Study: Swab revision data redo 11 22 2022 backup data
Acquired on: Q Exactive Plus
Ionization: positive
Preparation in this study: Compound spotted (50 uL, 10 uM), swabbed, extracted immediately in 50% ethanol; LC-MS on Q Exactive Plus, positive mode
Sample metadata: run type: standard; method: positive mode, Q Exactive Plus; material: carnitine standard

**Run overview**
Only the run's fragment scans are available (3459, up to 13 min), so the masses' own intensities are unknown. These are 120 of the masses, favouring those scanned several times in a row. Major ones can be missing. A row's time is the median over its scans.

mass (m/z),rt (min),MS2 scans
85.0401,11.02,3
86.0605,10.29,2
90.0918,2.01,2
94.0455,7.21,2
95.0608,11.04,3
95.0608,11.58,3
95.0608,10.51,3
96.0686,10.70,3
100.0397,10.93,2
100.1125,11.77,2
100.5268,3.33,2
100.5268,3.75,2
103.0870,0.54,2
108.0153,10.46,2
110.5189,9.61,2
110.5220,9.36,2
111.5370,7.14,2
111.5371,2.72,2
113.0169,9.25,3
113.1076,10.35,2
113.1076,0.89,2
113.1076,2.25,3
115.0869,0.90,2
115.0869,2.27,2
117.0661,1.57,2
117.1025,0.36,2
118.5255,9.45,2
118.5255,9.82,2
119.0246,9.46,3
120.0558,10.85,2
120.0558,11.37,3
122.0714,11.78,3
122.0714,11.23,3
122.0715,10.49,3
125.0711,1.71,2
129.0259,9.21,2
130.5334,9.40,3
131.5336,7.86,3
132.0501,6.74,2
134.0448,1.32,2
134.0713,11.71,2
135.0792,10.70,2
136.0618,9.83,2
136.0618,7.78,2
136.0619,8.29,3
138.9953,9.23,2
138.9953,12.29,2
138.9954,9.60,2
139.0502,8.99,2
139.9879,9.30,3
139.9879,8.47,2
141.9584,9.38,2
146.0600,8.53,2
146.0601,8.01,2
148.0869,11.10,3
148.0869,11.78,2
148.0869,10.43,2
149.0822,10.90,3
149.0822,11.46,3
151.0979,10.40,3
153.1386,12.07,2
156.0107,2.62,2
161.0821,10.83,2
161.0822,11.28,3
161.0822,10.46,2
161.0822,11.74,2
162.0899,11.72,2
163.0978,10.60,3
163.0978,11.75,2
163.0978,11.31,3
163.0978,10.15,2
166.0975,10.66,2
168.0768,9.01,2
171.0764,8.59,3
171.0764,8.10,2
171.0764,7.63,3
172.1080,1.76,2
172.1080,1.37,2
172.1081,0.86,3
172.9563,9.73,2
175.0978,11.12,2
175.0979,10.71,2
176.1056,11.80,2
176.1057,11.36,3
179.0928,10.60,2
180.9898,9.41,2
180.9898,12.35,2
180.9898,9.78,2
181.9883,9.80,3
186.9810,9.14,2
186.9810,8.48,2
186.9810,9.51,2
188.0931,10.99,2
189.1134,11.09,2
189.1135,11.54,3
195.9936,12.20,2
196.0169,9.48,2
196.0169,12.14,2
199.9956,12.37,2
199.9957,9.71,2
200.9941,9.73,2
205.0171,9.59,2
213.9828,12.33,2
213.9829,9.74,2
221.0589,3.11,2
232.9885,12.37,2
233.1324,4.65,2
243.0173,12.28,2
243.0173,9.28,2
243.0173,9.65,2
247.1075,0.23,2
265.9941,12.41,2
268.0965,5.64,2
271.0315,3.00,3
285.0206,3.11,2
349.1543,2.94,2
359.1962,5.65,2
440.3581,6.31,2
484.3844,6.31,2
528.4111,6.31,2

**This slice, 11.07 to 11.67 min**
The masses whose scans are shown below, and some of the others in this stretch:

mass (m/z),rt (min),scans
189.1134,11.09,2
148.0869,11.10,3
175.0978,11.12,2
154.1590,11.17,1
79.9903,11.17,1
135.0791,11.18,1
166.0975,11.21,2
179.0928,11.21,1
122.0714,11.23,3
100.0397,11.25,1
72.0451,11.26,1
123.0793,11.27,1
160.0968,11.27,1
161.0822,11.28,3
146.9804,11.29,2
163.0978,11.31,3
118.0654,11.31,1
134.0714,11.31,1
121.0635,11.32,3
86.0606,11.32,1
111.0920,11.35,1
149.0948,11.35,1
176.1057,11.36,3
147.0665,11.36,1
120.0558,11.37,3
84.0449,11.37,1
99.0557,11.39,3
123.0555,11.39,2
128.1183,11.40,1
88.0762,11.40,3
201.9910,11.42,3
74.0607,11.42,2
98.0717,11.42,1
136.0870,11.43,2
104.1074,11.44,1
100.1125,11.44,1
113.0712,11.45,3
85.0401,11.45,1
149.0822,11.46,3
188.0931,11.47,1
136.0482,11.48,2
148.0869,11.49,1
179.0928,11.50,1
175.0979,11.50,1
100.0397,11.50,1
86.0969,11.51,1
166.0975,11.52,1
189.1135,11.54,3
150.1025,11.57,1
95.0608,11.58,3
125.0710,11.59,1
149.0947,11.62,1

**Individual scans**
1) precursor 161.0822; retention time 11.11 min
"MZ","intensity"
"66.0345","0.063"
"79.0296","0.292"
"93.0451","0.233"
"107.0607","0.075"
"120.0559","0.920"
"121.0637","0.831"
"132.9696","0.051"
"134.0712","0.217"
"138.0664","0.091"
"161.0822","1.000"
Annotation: Composition C8H9N4+; not identified further. Confidence 1.00.

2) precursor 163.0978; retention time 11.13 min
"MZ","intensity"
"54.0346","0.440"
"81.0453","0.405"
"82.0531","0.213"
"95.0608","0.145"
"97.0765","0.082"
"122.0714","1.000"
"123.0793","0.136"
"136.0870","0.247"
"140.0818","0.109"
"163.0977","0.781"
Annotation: Composition C8H11N4+; not identified further. Confidence 1.00.

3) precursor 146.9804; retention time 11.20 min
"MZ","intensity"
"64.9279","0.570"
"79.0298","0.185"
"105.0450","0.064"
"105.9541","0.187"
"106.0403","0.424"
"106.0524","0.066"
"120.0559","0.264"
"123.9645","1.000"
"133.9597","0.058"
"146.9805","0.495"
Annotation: Likely magnesium adduct ion: MgC2H4N2O2Cl+. Confidence 0.69.

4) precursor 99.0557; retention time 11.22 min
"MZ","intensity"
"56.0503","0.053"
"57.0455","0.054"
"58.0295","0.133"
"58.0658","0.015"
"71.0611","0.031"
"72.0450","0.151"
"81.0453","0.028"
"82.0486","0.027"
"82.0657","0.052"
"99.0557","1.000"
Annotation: Composition C4H7N2O+; not identified further. Confidence 1.00.

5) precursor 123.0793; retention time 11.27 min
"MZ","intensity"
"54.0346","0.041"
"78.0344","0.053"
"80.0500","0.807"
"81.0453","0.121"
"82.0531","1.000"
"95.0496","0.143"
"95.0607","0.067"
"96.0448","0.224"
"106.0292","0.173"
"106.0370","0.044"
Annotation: By mass alone: 95.0607 C5H7N2+, 95.0496 C6H7O+, 81.0453 C4H5N2+, 80.0500 C5H6N+, 78.0344 C5H4N+. No confident formula. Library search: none.

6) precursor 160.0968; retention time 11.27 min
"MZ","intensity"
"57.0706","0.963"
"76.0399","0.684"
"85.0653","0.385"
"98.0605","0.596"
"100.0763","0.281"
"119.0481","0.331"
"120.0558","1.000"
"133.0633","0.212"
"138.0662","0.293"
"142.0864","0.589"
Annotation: Mass differences fit H2O to 142.0864, C2H4O2 to 100.0763, C2H5NO2 to 85.0653. C7H14NO3+; most likely C7H13NO3 as [M+H]+. No structure assigned. Confidence 0.98.

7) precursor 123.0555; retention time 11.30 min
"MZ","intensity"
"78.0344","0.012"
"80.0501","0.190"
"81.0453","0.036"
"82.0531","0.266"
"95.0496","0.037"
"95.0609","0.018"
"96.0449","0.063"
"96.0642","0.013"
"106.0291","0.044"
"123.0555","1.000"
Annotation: Composition C6H7N2O+; not identified further. Confidence 1.00.

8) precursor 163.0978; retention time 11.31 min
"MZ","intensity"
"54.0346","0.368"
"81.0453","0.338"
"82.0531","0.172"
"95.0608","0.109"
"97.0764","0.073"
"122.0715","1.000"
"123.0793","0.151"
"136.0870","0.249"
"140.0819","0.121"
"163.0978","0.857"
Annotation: Composition C8H11N4+; not identified further. Confidence 1.00.

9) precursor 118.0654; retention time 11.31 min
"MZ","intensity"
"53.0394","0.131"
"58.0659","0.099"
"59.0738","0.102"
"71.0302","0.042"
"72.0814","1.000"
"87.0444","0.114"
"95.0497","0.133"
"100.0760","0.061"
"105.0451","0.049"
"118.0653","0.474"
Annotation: Composition C8H8N+; not identified further. Some main peaks are unassigned, so the spectrum may be mixed.

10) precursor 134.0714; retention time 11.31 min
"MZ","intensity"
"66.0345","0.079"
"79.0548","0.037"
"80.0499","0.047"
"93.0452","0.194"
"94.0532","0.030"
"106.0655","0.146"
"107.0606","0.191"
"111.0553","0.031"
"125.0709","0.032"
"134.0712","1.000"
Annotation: Composition C7H8N3+; not identified further. Confidence 1.00.

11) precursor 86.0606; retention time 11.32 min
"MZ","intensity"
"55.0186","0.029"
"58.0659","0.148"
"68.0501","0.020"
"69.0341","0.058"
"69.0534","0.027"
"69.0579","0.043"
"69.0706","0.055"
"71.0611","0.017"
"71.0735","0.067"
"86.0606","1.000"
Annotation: C4H8NO+; most likely C4H7NO as [M+H]+. No structure assigned. Confidence 0.93.

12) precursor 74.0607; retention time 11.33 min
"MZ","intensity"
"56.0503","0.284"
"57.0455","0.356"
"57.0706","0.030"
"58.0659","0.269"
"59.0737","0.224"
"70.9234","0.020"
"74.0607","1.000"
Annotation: Mass differences fit H2O to 56.0503. C3H8NO+; most likely C3H7NO as [M+H]+. No structure assigned.

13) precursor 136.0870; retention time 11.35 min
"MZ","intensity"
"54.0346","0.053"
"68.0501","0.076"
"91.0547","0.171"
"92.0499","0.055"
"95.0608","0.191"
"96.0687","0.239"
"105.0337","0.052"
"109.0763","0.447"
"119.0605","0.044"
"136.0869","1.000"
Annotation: Composition C7H10N3+; not identified further. Confidence 1.00.

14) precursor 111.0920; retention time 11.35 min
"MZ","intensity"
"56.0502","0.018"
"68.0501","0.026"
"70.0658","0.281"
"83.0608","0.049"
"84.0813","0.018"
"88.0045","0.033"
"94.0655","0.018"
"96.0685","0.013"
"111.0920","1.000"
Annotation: Composition C6H11N2+; not identified further. Confidence 1.00.

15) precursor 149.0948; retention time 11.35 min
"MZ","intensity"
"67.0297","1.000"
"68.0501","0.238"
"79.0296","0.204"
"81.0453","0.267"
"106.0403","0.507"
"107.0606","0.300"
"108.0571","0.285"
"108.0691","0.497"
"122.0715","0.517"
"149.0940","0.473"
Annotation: By mass alone: 107.0606 C6H7N2+, 81.0453 C4H5N2+. No confident formula. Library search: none.

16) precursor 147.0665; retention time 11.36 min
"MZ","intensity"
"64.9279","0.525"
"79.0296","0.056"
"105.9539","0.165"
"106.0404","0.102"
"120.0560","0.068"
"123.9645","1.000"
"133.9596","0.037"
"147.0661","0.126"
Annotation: Ion formula probably C7H7N4+. This spectrum alone may not be enough to confirm it. Some main peaks are unassigned, so the spectrum may be mixed.

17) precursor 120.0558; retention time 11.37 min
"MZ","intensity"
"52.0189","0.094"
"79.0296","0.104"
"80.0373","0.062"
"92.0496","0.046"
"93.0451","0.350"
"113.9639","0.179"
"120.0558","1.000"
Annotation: C6H6N3+; most likely C6H5N3 as [M+H]+. No structure assigned. Confidence 0.93.
Chance of each structure for C6H5N3 [M+H]+:
- 2-methylpyrimidine-4-carbonitrile, Cc1nccc(C#N)n1 0.15
- propane-1,2,3-tricarbonitrile, N#CCC(C#N)CC#N 0.05
- 2-methylpyrimidine-5-carbonitrile, Cc1ncc(C#N)cn1 0.04
- something else 0.76

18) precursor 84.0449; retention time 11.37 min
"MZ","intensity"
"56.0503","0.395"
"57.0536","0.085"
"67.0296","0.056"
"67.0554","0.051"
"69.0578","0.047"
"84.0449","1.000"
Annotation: Composition C4H6NO+; not identified further. Possibly formed in the source. Confidence 0.98.

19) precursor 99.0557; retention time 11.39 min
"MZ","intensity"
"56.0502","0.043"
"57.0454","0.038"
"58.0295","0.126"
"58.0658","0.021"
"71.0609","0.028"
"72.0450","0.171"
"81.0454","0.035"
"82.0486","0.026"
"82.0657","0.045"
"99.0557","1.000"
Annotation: Composition C4H7N2O+; not identified further. Confidence 1.00.

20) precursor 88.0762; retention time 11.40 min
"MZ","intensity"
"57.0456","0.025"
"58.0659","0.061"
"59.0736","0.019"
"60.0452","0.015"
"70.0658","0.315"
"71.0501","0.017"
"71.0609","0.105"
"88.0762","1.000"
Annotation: Mass differences fit H2O to 70.0658, CH2O to 58.0659. C4H10NO+; most likely C4H9NO as [M+H]+. No structure assigned. Confidence 0.86.
Chance of each structure for C4H9NO [M+H]+:
- 3-iminobutan-2-ol, CC(=N)C(C)O 0.06
- 4-iminobutan-2-ol, CC(O)CC=N 0.06
- 4-iminobutan-1-ol, N=CCCCO 0.05
- something else 0.83

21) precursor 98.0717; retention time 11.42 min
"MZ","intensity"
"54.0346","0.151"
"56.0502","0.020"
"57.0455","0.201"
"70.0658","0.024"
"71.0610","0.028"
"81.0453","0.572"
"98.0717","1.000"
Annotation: Composition C4H8N3+; not identified further. Confidence 1.00.

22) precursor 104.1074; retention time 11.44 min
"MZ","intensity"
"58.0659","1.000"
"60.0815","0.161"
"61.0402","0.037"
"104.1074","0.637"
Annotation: Composition C5H14NO+; not identified further. Confidence 1.00. Class: Organonitrogen compounds.

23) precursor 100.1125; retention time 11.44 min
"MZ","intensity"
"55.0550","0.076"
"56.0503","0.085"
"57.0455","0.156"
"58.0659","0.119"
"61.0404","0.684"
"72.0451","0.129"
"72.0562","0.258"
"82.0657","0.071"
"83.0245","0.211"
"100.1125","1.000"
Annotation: Mass differences fit C3H6 to 58.0659, C2H7N to 55.0550. Ion formula probably C6H14N+. This spectrum alone may not be enough to confirm it.

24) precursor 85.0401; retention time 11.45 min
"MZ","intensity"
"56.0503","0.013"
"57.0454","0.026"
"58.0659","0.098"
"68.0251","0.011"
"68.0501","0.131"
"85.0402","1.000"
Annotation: Mass differences fit CO to 57.0454. Ion formula probably C3H5N2O+. A better scan would help confirm this.

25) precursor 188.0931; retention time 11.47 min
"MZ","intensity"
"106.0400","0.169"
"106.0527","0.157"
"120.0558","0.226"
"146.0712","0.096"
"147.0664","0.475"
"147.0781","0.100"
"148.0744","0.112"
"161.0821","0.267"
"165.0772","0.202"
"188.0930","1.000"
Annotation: Composition C9H10N5+; not identified further. Confidence 0.98.

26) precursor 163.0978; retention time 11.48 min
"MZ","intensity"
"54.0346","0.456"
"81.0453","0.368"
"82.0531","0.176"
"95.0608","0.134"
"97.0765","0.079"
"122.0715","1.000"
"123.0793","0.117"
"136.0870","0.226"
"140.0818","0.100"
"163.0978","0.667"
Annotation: Composition C8H11N4+; not identified further. Confidence 1.00.

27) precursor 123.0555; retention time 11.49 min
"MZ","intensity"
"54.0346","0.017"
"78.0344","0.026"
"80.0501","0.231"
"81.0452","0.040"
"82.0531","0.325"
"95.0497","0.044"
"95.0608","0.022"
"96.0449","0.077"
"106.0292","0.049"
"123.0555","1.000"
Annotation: Mass differences fit NH3 to 106.0292, HCN to 96.0449, C2H2O to 81.0452, HNCO to 80.0501. Likely Nicotinamide, NC(=O)c1cccnc1 (C6H6N2O, [M+H]+). Confidence 0.89.
Chance of each structure for C6H6N2O [M+H]+:
- Nicotinamide, NC(=O)c1cccnc1 0.89
- something else 0.11

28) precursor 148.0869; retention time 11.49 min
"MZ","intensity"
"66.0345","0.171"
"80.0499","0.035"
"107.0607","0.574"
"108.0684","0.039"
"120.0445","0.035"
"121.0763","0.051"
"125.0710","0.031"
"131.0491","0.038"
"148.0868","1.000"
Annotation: Composition C8H10N3+; not identified further. Confidence 1.00.

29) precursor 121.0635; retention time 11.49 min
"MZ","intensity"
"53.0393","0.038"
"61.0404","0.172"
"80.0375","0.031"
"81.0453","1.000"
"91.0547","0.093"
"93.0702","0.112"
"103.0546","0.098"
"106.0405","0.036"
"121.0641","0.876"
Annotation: By mass alone: 103.0546 C8H7+, 93.0702 C7H9+, 91.0547 C7H7+, 81.0453 C4H5N2+. No confident formula. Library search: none.

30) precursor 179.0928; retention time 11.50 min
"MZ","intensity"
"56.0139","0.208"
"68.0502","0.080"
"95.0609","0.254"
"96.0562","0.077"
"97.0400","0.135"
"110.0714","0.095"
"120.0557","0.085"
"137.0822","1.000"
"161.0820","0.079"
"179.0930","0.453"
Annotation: Composition C8H11N4O+; not identified further. Confidence 1.00.

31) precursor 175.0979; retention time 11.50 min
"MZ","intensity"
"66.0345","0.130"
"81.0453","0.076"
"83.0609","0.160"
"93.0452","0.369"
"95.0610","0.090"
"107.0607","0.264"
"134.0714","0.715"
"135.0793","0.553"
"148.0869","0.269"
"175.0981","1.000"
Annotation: Composition C9H11N4+; not identified further. Confidence 0.99.

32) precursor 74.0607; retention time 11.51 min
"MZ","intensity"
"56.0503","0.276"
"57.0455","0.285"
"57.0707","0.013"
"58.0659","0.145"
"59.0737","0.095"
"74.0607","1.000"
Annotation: Mass differences fit H2O to 56.0503. C3H8NO+; most likely C3H7NO as [M+H]+. No structure assigned.

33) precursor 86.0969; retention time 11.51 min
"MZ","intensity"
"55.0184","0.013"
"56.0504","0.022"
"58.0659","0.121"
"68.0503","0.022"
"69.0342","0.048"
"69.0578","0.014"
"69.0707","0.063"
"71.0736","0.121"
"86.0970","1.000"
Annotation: Mass differences fit NH3 to 69.0707, C2H4 to 58.0659. C5H12N+; most likely C5H11N as [M+H]+. No structure assigned. Confidence 0.77.

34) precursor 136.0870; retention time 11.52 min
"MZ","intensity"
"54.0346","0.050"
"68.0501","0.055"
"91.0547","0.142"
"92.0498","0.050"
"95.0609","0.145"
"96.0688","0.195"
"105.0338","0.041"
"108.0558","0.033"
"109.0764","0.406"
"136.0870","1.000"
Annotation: Composition C7H10N3+; not identified further. Confidence 1.00.

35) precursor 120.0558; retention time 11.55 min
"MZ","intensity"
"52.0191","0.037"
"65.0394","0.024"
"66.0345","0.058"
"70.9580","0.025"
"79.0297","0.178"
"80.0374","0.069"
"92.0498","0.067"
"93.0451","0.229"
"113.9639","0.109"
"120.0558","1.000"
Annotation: Composition C6H6N3+; not identified further. Confidence 1.00.

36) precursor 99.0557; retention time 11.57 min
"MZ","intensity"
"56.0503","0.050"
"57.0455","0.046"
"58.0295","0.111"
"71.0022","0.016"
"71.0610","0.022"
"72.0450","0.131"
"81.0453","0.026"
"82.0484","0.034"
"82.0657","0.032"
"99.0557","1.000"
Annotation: Ion formula probably C4H7N2O+. Confidence 0.80.

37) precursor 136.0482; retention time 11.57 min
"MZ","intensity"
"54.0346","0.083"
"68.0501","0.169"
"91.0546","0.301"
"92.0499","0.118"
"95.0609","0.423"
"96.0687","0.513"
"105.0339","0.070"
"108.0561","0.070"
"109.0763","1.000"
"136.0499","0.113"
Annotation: By mass alone: 68.0501 C4H6N+, 54.0346 C3H4N+. No confident formula. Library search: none.

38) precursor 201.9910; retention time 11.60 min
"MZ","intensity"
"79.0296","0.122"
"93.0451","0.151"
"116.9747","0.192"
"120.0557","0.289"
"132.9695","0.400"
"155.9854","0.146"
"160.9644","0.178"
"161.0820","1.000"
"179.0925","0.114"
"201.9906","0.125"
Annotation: Likely iron adduct ion: FeC4H8N3O3+. Confidence 0.96.

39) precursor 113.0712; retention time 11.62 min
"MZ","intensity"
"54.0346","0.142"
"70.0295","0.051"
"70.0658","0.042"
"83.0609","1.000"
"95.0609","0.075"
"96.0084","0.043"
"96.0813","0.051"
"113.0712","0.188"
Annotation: Composition C5H9N2O+; not identified further. Confidence 0.99.

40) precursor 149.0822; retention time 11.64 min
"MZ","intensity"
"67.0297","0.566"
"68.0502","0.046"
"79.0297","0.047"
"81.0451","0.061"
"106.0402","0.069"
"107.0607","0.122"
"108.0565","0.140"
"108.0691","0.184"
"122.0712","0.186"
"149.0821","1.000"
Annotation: Composition C7H9N4+; not identified further. Confidence 1.00.

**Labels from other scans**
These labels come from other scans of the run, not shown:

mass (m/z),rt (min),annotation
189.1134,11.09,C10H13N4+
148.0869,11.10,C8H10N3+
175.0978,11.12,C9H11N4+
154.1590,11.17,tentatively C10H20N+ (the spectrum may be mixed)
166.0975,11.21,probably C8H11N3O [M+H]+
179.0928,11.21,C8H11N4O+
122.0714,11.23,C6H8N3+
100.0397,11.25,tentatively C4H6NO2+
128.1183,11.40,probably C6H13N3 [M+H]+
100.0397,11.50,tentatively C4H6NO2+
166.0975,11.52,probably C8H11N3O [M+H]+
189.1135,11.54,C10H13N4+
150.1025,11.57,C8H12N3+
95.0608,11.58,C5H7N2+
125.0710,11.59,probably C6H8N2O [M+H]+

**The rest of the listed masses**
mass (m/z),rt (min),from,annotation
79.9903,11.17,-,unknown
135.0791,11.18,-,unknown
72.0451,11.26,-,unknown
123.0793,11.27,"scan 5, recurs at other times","unknown (perhaps background, or a peak's tail)"
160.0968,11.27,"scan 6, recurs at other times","probably C7H13NO3 [M+H]+ (perhaps background, or a peak's tail)"
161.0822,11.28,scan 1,C8H9N4+
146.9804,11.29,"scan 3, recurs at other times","probably a magnesium adduct ion (perhaps background, or a peak's tail)"
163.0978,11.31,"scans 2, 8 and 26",C8H11N4+
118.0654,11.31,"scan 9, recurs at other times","probably C8H8N+ (the spectrum may be mixed) (perhaps background, or a peak's tail)"
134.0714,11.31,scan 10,C7H8N3+
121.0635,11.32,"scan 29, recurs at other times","unknown (perhaps background, or a peak's tail)"
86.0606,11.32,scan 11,probably C4H7NO [M+H]+
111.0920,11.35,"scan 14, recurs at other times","C6H11N2+ (perhaps background, or a peak's tail)"
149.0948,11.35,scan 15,unknown
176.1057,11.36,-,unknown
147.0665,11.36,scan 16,tentatively C7H7N4+ (the spectrum may be mixed)
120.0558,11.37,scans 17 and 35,probably C6H5N3 [M+H]+
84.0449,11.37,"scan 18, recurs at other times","probably C4H6NO+ (perhaps background, or a peak's tail)"
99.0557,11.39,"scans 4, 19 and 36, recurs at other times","C4H7N2O+ (perhaps background, or a peak's tail)"
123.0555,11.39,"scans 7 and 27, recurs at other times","likely Nicotinamide, C6H6N2O [M+H]+ (perhaps background, or a peak's tail)"
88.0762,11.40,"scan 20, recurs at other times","probably C4H9NO [M+H]+ (perhaps background, or a peak's tail)"
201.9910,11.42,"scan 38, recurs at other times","probably an iron adduct ion (perhaps background, or a peak's tail)"
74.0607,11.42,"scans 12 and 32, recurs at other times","probably C3H7NO [M+H]+ (perhaps background, or a peak's tail)"
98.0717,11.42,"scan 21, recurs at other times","C4H8N3+ (perhaps background, or a peak's tail)"
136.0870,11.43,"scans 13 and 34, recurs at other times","C7H10N3+ (perhaps background, or a peak's tail)"
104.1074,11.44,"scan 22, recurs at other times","C5H14NO+ (perhaps background, or a peak's tail)"
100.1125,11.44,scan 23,tentatively C6H14N+
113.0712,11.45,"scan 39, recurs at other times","C5H9N2O+ (perhaps background, or a peak's tail)"
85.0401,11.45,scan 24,tentatively C3H5N2O+
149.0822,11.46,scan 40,C7H9N4+
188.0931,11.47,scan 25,C9H10N5+
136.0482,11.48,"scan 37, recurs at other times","unknown (perhaps background, or a peak's tail)"
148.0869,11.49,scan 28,C8H10N3+
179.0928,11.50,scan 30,C8H11N4O+
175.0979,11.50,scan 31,C9H11N4+
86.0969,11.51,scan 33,probably C5H11N [M+H]+
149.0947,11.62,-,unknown